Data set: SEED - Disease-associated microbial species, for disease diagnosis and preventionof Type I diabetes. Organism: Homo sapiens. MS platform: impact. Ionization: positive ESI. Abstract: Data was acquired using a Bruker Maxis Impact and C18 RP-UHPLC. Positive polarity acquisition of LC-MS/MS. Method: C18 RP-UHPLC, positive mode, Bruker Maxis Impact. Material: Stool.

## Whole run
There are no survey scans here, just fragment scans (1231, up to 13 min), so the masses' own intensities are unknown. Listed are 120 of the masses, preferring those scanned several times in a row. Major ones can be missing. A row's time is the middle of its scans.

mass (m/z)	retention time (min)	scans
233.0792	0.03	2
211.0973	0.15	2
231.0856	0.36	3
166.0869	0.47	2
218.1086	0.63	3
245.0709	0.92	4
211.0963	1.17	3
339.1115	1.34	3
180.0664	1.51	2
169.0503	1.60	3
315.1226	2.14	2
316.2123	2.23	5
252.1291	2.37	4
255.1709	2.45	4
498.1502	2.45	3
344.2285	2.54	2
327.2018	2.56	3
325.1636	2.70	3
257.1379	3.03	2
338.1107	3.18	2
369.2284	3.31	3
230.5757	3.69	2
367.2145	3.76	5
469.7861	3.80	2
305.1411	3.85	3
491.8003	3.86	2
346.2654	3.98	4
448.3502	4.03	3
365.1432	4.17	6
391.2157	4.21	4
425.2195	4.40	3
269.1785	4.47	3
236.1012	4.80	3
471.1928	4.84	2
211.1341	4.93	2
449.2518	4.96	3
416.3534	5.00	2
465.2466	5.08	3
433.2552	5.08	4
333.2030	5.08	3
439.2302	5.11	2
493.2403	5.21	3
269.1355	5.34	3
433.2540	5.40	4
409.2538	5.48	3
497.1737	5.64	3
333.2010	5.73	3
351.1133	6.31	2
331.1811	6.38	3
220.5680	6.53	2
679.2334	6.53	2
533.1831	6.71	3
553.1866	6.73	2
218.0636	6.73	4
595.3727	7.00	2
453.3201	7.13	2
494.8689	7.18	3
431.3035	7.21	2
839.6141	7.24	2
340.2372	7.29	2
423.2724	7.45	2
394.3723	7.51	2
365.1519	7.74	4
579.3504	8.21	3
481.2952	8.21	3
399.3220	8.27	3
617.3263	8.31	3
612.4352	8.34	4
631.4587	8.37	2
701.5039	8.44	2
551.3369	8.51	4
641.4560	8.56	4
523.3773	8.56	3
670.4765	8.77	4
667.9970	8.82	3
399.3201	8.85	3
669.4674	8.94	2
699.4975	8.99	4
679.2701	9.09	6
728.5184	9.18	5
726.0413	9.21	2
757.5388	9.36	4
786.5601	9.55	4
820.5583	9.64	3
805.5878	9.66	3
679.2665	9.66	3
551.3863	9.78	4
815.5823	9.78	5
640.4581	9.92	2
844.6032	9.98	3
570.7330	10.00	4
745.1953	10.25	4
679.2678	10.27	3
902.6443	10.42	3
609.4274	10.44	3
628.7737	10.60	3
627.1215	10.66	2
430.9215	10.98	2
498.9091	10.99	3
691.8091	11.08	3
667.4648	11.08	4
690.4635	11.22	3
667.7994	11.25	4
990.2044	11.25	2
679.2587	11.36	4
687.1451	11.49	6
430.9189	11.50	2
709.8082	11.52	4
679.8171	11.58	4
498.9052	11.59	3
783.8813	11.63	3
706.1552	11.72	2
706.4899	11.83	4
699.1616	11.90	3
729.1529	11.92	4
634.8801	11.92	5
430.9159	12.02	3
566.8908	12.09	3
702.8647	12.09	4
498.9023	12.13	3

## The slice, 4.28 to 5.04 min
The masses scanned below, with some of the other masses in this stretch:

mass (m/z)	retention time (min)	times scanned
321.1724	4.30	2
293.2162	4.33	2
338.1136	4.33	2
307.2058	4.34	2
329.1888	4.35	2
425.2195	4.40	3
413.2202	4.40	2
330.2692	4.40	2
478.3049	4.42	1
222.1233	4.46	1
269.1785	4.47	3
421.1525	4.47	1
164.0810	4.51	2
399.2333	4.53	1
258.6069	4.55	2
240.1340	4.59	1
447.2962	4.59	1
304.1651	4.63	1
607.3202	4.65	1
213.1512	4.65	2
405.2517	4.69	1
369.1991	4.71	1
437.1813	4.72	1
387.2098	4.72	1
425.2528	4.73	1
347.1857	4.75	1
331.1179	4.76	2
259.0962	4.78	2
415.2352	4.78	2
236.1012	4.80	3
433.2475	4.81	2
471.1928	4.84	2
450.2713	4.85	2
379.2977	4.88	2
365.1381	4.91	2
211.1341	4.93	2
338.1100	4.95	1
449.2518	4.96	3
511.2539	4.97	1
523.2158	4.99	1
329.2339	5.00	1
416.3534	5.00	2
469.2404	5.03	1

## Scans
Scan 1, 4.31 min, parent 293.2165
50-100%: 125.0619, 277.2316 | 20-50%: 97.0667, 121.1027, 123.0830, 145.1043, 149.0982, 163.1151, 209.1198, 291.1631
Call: Low-mass fragments fit 97.0667 C6H9O+.

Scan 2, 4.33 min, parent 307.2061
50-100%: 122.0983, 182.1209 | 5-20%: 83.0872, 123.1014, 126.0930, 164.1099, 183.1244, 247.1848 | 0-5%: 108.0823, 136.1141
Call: Losses from the precursor: C2H4O2 to 247.1848. Low-mass fragments fit 122.0983 C8H12N+, 83.0872 C6H11+.

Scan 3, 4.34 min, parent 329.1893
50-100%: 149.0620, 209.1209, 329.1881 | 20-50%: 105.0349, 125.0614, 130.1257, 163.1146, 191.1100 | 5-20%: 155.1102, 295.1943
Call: Low-mass fragments fit 125.0614 C7H9O2+.

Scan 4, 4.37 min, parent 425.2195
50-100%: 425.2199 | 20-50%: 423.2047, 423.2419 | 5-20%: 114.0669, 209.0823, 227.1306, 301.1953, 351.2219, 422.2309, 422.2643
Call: Losses from the precursor: C2H2O3 to 351.2219.

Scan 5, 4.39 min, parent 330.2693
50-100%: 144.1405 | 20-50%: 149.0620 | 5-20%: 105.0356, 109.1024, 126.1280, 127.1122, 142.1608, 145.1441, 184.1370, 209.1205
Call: Low-mass fragments fit 142.1608 C9H20N+, 126.1280 C8H16N+, 109.1024 C8H13+.

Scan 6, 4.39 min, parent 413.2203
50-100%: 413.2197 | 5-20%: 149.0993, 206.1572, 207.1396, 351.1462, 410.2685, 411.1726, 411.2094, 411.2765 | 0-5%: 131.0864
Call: Best ion formula, uncertain: C19H34NaO8+. This ion alone may not settle the call.

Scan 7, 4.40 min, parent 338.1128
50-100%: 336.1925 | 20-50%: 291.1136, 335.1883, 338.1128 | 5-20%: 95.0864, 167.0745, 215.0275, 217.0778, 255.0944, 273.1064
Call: Low-mass fragments fit 95.0864 C7H11+.

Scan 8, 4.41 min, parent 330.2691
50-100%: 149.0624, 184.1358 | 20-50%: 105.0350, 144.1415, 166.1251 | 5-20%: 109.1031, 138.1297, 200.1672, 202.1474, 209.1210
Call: Low-mass fragments fit 138.1297 C9H16N+, 109.1031 C8H13+.

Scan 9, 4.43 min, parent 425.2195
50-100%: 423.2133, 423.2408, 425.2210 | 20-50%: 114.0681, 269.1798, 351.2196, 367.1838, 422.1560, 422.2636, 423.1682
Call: Losses from the precursor: C2H2O3 to 351.2196.

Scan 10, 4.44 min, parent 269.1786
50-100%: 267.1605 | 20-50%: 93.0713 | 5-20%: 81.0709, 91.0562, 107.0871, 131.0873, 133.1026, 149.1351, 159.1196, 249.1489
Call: Best ion formula, uncertain: C15H25O4+.

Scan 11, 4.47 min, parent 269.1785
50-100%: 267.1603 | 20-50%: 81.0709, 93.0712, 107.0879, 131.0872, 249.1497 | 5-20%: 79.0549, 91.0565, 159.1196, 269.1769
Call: Best ion formula, uncertain: C15H25O4+.

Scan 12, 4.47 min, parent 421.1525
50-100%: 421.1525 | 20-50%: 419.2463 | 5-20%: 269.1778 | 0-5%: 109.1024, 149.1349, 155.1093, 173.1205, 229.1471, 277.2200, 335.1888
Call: Low-mass fragments fit 109.1024 C8H13+.

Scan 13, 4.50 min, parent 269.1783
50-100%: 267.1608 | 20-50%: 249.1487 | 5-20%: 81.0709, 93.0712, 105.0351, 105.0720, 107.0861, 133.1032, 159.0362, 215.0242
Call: Best ion formula, uncertain: C15H25O4+. A better scan would help confirm this.

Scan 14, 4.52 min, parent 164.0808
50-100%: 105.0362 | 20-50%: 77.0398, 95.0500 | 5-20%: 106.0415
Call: Best ion formula, uncertain: C10H11O2+. What was isolated is the M+1 isotope of that ion.

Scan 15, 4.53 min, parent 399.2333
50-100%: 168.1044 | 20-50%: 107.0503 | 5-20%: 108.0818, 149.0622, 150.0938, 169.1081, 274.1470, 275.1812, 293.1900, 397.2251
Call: Likely formula C23H30N2O4 ([M+H]+, ion C23H31N2O4+). Some main peaks are unassigned, so the spectrum may be mixed.

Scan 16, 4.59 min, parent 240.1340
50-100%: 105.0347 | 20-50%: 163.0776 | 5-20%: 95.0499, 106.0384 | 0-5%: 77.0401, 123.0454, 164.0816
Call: Candidate ion formulas, none certain: C11H18N3O3+ 0.55. If right, neutral C11H17N3O3, [M+H]+. Assuming C11H18N3O3+: peaks explained: 105.0347 C7H5O+, 95.0499 C6H7O+.

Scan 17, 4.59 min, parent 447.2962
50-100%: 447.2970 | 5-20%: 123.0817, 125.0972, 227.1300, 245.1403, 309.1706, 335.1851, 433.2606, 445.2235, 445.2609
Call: Not annotated.

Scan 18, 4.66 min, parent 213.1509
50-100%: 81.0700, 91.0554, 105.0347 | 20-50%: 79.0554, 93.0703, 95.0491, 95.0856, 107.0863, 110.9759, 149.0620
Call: Ion formula C12H21O3+; adduct and structure open. A better scan would help confirm this.
Peaks: 79.0554 C6H7+; 81.0700 C6H9+; 91.0554 C7H7+; 93.0703 C7H9+; 95.0491 C6H7O+; 95.0856 C7H11+; 105.0347 C7H5O+; 107.0863 C8H11+

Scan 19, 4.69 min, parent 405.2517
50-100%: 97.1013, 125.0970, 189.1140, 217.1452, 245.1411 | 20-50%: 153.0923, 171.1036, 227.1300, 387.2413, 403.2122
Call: Best ion formula, uncertain: C20H37O8+.
Peaks: 97.1013 C7H13+; 125.0970 C8H13O+; 153.0923 C9H13O2+; 171.1036 C9H15O3+; 189.1140 C9H17O4+; 217.1452 C11H21O4+; 227.1300 C12H19O4+; 245.1411 C12H21O5+; 387.2413 C20H35O7+ (H2O lost)

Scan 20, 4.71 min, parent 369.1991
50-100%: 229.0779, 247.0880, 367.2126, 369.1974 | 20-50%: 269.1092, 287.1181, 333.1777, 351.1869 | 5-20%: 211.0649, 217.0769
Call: Losses from the precursor: H2O to 351.1869, 2 H2O to 333.1777.

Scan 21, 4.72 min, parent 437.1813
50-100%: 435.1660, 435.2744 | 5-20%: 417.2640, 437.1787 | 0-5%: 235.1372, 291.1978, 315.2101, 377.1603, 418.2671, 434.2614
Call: Likely formula C20H30O9 ([M+Na]+, ion C20H30NaO9+).

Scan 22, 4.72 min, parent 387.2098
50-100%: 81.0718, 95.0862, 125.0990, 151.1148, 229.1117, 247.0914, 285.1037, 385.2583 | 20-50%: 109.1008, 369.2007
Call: Best ion formula, uncertain: C21H32NaO5+. This ion alone may not settle the call.
Peaks: 81.0718 C6H9+; 95.0862 C7H11+; 109.1008 C8H13+; 247.0914 C12H16NaO4+; 369.2007 C21H30NaO4+ (H2O lost)

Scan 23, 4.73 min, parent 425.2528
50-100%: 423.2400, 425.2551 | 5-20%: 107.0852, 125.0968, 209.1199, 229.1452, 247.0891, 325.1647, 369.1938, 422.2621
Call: Candidate ion formulas, none certain: C23H37O7+ 0.47.

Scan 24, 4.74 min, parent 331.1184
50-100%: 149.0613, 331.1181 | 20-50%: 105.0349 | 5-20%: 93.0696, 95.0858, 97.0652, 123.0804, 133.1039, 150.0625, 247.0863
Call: Best ion formula, uncertain: C18H19O6+.
Peaks: 93.0696 C7H9+; 95.0858 C7H11+; 97.0652 C6H9O+; 105.0349 C7H5O+; 123.0804 C8H11O+; 149.0613 C9H9O2+; 331.1181 C18H19O6+ (precursor)

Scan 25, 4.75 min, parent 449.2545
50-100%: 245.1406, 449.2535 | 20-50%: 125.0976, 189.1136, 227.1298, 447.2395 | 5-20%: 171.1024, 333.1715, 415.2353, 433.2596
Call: Best ion formula, uncertain: C25H37O7+. This ion alone may not settle the call.
Peaks: 125.0976 C8H13O+; 171.1024 C9H15O3+; 189.1136 C9H17O4+; 227.1298 C12H19O4+; 245.1406 C12H21O5+; 333.1715 C19H25O5+; 449.2535 C25H37O7+ (precursor)

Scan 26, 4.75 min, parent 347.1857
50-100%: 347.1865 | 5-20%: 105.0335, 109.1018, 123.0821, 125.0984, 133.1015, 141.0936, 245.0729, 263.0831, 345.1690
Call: Best ion formula, uncertain: C20H27O5+.

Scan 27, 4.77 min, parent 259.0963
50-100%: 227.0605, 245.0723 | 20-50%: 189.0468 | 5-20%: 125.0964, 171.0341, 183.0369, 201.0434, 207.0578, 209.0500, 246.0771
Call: Reads as iron adduct ion (FeC9H24O3Na+).

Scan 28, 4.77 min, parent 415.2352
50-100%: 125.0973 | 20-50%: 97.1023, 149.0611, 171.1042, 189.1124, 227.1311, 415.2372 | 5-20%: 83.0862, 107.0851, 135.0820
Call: Best ion formula, uncertain: C21H35O8+.
Peaks: 83.0862 C6H11+; 97.1023 C7H13+; 107.0851 C8H11+; 125.0973 C8H13O+; 135.0820 C9H11O+; 149.0611 C9H9O2+; 189.1124 C9H17O4+; 415.2372 C21H35O8+ (precursor)

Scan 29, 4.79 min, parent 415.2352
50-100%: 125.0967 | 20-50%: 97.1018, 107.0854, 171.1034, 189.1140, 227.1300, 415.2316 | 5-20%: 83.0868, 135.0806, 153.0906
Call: Best ion formula, uncertain: C21H35O8+.
Peaks: 83.0868 C6H11+; 97.1018 C7H13+; 107.0854 C8H11+; 125.0967 C8H13O+; 135.0806 C9H11O+; 153.0906 C9H13O2+; 171.1034 C9H15O3+; 189.1140 C9H17O4+; 227.1300 C12H19O4+; 415.2316 C21H35O8+ (precursor)

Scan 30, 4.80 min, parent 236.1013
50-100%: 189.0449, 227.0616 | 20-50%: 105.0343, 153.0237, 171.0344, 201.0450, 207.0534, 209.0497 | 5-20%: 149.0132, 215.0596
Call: Unassigned.

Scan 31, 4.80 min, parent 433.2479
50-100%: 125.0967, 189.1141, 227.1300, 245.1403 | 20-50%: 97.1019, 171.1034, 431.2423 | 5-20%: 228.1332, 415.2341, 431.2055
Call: Reads as magnesium adduct ion (MgC18H39N3O5S+).

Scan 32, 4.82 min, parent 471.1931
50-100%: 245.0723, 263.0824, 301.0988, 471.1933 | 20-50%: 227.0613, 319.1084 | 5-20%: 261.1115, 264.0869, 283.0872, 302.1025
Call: Candidate ion formulas, none certain: C28H27N2O5+ 0.21.

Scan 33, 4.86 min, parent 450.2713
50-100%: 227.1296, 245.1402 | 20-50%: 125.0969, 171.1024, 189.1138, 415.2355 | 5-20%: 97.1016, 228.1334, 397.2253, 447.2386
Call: Best ion formula, uncertain: C21H40NO9+.
Peaks: 97.1016 C7H13+; 125.0969 C8H13O+; 171.1024 C9H15O3+; 189.1138 C9H17O4+; 227.1296 C12H19O4+; 245.1402 C12H21O5+; 397.2253 C21H33O7+ (2 H2O + NH3 lost); 415.2355 C21H35O8+ (H2O + NH3 lost)

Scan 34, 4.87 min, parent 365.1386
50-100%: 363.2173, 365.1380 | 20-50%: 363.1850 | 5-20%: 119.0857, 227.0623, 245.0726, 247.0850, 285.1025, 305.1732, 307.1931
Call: Ion formula C20H22NaO5+; adduct and structure open. This ion alone may not settle the call.

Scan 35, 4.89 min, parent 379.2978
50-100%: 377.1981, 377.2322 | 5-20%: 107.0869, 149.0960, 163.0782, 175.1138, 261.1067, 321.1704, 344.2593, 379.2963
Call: Best ion formula, uncertain: C22H39N2O3+. A better scan would help confirm this.

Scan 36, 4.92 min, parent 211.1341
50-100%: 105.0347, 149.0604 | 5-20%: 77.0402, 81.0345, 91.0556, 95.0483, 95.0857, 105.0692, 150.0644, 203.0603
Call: Likely formula C12H18O3 ([M+H]+, ion C12H19O3+). A better scan would help confirm this.
Peaks: 77.0402 C6H5+; 81.0345 C5H5O+; 91.0556 C7H7+; 95.0483 C6H7O+; 95.0857 C7H11+; 105.0347 C7H5O+; 105.0692 C8H9+; 149.0604 C9H9O2+

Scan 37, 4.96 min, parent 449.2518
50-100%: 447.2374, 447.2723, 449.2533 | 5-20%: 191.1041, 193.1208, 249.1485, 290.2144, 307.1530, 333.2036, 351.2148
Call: Best ion formula, uncertain: C25H37O7+. This ion alone may not settle the call.

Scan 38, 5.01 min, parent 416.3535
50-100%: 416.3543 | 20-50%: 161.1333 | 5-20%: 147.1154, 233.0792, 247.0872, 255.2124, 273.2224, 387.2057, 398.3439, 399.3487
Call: [M+H]+ of C27H45NO2; best candidate, uncertain: Tomatidine, CC1CCC2(NC1)OC1CC3C4CCC5CC(O)CCC5(C)C4CCC3(C)C1C2C. Likely class: Steroids and steroid derivatives.
Structure candidates for C27H45NO2 [M+H]+, most likely first: 0.56 Tomatidine, CC1CCC2(NC1)OC1CC3C4CCC5CC(O)CCC5(C)C4CCC3(C)C1C2C; 0.10 Teinemine, CC1CCC(C(C)C2C(O)CC3C4CC=C5CC(O)CCC5(C)C4CCC32C)NC1; 0.34 none of these
Peaks: 147.1154 C11H15+; 161.1333 C12H17+; 255.2124 C19H27+; 273.2224 C19H29O+; 398.3439 C27H44NO+ (H2O lost); 416.3543 C27H46NO2+ (precursor)

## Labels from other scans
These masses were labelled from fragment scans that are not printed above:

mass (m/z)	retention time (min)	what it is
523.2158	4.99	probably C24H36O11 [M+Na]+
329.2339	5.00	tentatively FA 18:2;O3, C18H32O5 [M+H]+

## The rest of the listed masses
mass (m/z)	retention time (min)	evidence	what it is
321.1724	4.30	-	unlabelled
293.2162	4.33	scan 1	unlabelled
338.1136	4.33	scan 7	unlabelled
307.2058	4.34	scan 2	unlabelled
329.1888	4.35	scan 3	unlabelled
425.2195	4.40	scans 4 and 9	unlabelled
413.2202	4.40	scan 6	tentatively C19H34NaO8+
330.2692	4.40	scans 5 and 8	unlabelled
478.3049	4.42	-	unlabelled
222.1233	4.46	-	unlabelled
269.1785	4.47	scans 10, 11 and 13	tentatively C15H25O4+
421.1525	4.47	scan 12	unlabelled
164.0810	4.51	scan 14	perhaps an isotope peak of C10H11O2+
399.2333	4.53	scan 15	probably C23H30N2O4 [M+H]+ (the spectrum may be mixed)
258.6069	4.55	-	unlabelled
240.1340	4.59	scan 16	unlabelled
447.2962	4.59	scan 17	unlabelled
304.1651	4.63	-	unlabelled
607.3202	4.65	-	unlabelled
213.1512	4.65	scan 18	probably C12H21O3+
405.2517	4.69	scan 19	tentatively C20H37O8+
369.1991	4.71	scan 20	unlabelled
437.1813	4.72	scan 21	probably C20H30O9 [M+Na]+
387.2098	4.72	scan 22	tentatively C21H32NaO5+
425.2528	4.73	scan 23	unlabelled
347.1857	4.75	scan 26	tentatively C20H27O5+
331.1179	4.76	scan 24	tentatively C18H19O6+
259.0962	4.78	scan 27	probably an iron adduct ion
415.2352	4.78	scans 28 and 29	tentatively C21H35O8+
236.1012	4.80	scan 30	unlabelled
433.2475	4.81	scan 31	probably a magnesium adduct ion
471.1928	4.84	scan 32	unlabelled
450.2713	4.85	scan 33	tentatively C21H40NO9+
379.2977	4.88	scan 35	tentatively C22H39N2O3+
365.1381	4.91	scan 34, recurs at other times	probably C20H22NaO5+ (perhaps background, or a peak's tail)
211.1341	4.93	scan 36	probably C12H18O3 [M+H]+
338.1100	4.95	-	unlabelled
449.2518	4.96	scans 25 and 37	tentatively C25H37O7+
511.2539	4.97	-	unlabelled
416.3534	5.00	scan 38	tentatively Tomatidine, C27H45NO2 [M+H]+
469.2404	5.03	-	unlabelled